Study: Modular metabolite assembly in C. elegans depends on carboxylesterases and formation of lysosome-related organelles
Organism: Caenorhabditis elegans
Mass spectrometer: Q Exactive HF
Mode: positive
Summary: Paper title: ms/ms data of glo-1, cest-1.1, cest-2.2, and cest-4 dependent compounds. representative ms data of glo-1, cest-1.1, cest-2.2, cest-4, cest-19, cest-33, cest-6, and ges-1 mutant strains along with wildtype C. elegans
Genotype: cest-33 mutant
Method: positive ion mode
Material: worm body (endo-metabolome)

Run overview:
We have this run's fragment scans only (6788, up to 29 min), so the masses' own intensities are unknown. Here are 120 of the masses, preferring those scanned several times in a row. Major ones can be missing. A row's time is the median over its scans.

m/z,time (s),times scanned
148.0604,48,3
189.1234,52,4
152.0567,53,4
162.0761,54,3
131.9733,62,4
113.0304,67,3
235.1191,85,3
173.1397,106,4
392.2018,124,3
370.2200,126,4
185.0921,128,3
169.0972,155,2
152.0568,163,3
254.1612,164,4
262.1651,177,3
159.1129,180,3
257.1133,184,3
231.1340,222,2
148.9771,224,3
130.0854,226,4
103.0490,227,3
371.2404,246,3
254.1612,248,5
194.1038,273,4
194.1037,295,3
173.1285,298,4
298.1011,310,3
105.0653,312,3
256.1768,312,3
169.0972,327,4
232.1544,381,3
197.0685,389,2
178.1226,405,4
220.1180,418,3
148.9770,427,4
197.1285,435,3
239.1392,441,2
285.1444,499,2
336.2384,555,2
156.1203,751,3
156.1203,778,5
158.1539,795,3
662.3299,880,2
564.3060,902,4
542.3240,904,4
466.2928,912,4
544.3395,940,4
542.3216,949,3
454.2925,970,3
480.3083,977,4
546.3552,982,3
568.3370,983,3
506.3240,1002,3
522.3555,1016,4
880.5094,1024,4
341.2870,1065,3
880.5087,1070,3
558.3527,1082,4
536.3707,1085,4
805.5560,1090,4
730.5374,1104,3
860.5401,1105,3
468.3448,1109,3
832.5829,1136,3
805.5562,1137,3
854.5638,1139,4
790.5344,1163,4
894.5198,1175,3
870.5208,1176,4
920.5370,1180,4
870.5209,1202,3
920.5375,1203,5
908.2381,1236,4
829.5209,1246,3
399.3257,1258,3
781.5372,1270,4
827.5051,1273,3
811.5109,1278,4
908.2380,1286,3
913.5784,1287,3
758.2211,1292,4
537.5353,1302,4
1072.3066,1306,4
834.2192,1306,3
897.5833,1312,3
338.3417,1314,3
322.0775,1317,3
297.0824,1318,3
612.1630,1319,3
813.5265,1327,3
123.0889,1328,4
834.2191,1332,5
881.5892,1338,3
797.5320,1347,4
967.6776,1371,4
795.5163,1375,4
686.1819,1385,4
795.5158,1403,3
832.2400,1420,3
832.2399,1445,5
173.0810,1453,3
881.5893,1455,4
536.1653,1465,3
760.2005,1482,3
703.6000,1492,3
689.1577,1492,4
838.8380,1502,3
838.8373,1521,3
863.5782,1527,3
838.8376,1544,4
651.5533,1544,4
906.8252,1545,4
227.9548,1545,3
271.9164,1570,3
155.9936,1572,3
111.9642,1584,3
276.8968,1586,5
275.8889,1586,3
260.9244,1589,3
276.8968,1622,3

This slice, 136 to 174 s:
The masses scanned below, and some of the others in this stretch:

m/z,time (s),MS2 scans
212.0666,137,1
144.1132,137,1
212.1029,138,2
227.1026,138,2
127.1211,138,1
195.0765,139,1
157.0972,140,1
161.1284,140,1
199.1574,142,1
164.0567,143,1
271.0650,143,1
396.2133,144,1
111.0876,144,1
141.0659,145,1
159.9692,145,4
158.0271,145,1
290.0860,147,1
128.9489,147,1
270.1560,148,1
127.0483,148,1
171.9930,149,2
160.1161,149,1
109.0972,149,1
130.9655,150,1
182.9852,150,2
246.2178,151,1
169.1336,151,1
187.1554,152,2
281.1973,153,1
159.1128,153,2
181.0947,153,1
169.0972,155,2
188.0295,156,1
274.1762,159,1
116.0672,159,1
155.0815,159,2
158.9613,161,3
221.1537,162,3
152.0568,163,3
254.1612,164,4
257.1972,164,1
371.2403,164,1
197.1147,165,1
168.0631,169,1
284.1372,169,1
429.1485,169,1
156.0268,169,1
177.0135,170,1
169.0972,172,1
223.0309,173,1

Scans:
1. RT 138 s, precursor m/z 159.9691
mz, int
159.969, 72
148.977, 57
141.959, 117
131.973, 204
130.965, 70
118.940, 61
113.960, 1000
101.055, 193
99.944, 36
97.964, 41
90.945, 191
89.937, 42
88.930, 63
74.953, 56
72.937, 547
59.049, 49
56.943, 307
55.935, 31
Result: Likely inorganic or metal-containing ion.

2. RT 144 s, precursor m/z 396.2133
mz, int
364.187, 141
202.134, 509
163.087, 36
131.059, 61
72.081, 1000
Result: Ion formula probably C19H30N3O6+.
Annotated peaks: 202.134 = C14H18O+•; 131.059 = C8H7N2+; 72.081 = C4H10N+

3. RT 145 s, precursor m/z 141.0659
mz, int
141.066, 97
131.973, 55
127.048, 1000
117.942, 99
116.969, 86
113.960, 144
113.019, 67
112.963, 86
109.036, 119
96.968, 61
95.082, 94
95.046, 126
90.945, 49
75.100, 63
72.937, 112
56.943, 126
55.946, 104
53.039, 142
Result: Ion formula probably C6H9N2O2+.
Annotated peaks: 141.066 = C6H9N2O2+ (precursor); 127.048 = C5H7N2O2+; 53.039 = C4H5+

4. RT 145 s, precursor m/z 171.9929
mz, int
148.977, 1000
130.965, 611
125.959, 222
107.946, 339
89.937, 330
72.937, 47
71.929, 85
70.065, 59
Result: Likely inorganic or metal-containing ion.

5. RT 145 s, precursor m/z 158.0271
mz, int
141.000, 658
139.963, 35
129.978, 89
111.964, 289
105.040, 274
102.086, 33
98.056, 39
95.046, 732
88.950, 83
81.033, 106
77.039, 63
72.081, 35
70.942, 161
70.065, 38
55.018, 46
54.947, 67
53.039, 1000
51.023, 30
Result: Ion formula C6H8NO2S+; adduct and structure open.
Annotated peaks: 141.000 = C6H5O2S+; 81.033 = C5H5O+; 77.039 = C6H5+; 55.018 = C3H3O+; 53.039 = C4H5+

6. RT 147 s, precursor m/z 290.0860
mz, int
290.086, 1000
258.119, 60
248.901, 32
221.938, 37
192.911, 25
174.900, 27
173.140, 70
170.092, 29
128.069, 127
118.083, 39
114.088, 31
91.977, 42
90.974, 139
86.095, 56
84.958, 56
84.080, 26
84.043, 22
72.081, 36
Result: No formula scored well. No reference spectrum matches.

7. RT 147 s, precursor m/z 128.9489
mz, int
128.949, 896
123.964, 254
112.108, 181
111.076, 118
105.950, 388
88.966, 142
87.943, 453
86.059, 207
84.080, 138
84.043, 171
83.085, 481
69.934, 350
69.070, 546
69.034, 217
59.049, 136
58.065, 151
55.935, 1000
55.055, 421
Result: No formula scored well. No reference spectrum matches.

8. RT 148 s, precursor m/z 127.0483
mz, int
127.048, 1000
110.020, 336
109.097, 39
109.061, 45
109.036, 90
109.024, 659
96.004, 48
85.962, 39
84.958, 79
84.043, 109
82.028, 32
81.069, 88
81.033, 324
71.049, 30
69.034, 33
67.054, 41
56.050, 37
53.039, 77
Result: By mass alone: 81.033 C5H5O+. No formula scored well. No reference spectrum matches.

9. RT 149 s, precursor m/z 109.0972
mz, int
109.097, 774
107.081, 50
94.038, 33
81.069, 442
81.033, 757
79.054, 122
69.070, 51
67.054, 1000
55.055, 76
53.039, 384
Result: No formula scored well. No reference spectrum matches.

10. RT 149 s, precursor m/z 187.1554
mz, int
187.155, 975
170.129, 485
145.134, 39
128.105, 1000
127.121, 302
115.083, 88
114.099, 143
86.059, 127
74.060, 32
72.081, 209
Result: C3:0 Agmatine, C8H18N4O, [M+H]+, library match (level 2). SMILES C(N)(N)=NCCCCNC(=O)CC. Compound class: Organic acids and derivatives > Carboxylic acids and derivatives.
Annotated peaks: 187.155 = C8H19N4O+ (precursor); 145.134 = C7H17N2O+; 127.121 = C7H15N2+; 86.059 = C4H8NO+ (*CNC(=O)CC); 74.060 = C3H8NO+; 72.081 = C4H10N+

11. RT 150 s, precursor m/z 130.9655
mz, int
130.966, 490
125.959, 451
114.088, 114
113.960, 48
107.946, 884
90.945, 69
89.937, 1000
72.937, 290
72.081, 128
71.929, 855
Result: Likely inorganic or metal-containing ion.

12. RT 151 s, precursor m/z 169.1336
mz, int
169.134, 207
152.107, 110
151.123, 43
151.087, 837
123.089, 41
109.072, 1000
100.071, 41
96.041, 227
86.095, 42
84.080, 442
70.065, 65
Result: Likely formula C9H16N2O ([M+H]+, ion C9H17N2O+). Much of the strong signal is not assigned to this ion.

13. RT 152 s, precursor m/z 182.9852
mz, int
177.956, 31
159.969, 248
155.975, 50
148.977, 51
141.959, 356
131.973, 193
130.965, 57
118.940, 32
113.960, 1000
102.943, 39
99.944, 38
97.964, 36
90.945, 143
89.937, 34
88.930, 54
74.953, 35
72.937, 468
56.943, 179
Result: Likely inorganic or metal-containing ion.

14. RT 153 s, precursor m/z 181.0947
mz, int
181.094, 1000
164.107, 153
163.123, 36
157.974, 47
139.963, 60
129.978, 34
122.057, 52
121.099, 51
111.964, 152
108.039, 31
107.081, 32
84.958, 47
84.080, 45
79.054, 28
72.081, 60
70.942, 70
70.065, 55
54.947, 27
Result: Ion formula C7H14N2NaO2+; adduct and structure open. Another ion of the same compound would help confirm this.

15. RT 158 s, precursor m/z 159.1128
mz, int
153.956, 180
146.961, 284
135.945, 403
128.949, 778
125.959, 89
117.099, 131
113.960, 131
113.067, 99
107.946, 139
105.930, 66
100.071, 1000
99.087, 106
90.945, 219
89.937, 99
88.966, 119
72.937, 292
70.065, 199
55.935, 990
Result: Likely formula C7H14N2O2 ([M+H]+, ion C7H15N2O2+). Much of the strong signal is not assigned to this ion.

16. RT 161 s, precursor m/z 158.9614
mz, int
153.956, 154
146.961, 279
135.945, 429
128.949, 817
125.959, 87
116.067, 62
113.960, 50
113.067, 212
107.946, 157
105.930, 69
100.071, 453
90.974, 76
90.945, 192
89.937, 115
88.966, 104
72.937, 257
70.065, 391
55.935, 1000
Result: Likely salt cluster ion.

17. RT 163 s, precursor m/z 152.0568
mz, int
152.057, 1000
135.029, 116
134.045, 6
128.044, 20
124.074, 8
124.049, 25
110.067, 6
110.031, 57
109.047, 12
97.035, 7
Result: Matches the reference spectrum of guanine. Formula C5H5N5O, ion [M+H]+, structure c1nc2[nH]c(N)nc(=O)c2[nH]1. Compound class: Organoheterocyclic compounds > Imidazopyrimidines.
Annotated peaks: 152.057 = C5H6N5O+ (precursor); 135.029 = C5H3N4O+; 134.045 = C5H4N5+

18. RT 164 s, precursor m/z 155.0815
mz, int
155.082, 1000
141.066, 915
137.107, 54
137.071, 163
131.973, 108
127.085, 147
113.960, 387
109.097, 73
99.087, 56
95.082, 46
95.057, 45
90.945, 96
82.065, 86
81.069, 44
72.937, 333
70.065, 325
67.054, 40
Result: [M+H]+ of C7H10N2O2; probably Cyclo-prolylglycine, O=C1NCC(=O)N2CCCC12 or a near isomer. Likely class: Carboxylic acids and derivatives. This scan alone may not settle the call.
Annotated peaks: 155.082 = C7H11N2O2+ (precursor); 141.066 = C6H9N2O2+; 137.071 = C7H9N2O+; 127.085 = C6H11N2O+; 82.065 = C5H8N+; 81.069 = C6H9+; 70.065 = C4H8N+; 67.054 = C5H7+

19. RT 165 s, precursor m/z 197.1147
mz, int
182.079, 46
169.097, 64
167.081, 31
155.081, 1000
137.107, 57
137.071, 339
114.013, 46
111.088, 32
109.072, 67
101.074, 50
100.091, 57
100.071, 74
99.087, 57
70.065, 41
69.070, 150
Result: Ion formula probably C9H18NaO3+. Another ion of the same compound would help confirm this. Much of the strong signal is not assigned to this ion.

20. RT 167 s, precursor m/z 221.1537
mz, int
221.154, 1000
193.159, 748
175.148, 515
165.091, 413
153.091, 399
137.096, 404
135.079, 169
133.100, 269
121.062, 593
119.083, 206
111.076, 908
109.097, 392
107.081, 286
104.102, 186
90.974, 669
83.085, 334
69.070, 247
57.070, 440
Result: Neutral losses: CH2O2 to 175.148, C4H8 to 165.091, C5H8 to 153.091. By mass alone: 135.079 C9H11O+, 133.100 C10H13+, 83.085 C6H11+. No formula scored well. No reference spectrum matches.

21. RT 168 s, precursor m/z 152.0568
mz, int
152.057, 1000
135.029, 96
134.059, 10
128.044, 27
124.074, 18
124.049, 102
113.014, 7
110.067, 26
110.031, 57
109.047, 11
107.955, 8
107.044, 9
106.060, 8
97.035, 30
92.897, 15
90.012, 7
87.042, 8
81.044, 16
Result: Ion formula C5H6N5O+; adduct and structure open. This scan alone may not settle the call.

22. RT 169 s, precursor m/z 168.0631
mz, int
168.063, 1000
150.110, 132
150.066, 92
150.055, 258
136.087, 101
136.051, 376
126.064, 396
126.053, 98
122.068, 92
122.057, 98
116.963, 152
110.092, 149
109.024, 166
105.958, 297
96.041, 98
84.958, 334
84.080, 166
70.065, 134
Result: Ion formula probably C6H11NNaO3+.

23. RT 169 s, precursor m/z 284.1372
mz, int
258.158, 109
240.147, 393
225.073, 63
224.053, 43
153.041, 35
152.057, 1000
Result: Ion formula probably C14H19N3NaO2+. Another ion of the same compound would help confirm this.
Annotated peaks: 152.057 = C7H8N2O2+•

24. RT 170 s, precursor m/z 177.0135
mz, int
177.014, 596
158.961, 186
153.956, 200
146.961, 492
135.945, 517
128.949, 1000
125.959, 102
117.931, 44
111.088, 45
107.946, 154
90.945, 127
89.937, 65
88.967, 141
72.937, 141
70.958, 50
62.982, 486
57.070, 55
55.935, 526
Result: Likely inorganic or metal-containing ion.

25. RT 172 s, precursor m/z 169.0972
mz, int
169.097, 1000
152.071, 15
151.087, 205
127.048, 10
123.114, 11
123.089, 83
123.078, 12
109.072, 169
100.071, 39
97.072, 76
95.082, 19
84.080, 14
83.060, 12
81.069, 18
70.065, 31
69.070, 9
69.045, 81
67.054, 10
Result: Ion formula C8H13N2O2+; adduct and structure open. This scan alone may not settle the call.

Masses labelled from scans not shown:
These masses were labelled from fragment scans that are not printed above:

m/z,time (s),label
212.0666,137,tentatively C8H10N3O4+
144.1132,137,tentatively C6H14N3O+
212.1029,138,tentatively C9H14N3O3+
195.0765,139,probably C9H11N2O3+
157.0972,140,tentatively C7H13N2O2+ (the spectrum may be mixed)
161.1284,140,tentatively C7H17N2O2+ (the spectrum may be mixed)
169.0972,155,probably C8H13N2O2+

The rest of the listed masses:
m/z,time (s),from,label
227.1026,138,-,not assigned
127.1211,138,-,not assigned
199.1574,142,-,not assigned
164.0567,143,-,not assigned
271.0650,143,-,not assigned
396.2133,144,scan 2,tentatively C19H30N3O6+
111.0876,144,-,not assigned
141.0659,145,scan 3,tentatively C6H9N2O2+
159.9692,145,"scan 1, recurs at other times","probably an inorganic or metal-containing ion (perhaps background, or a peak's tail)"
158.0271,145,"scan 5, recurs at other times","C6H8NO2S+ (perhaps background, or a peak's tail)"
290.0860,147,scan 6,not assigned
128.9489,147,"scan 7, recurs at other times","not assigned (perhaps background, or a peak's tail)"
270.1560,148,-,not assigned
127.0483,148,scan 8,not assigned
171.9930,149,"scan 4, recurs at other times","probably an inorganic or metal-containing ion (perhaps background, or a peak's tail)"
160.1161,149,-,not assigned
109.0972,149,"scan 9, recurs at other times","not assigned (perhaps background, or a peak's tail)"
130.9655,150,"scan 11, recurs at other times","probably an inorganic or metal-containing ion (perhaps background, or a peak's tail)"
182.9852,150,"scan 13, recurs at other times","probably an inorganic or metal-containing ion (perhaps background, or a peak's tail)"
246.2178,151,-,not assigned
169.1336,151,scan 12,probably C9H16N2O [M+H]+ (the spectrum may be mixed)
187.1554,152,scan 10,"putatively C3:0 Agmatine, C8H18N4O [M+H]+"
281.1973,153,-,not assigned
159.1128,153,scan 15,probably C7H14N2O2 [M+H]+ (the spectrum may be mixed)
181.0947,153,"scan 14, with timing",probably [M+Na]+ of the molecule that gives 159.1128 (C7H14N2O2)
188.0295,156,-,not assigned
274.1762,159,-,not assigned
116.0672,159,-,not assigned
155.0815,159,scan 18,"likely Cyclo-prolylglycine or an isomer, C7H10N2O2 [M+H]+"
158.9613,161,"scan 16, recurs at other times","probably a salt cluster ion (perhaps background, or a peak's tail)"
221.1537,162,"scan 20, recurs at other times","not assigned (perhaps background, or a peak's tail)"
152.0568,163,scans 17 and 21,"putatively guanine, C5H5N5O [M+H]+"
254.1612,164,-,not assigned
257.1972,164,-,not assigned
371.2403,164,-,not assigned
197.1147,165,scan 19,tentatively C9H18NaO3+ (the spectrum may be mixed)
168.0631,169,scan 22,tentatively C6H11NNaO3+
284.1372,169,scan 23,tentatively C14H19N3NaO2+
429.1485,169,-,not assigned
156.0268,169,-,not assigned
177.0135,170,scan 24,probably an inorganic or metal-containing ion
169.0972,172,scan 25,probably C8H13N2O2+
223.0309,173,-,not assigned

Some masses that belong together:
- At 153 s, 2 masses probably come from one molecule, C7H14N2O2: 159.1128 [M+H]+ and 181.0947 [M+Na]+.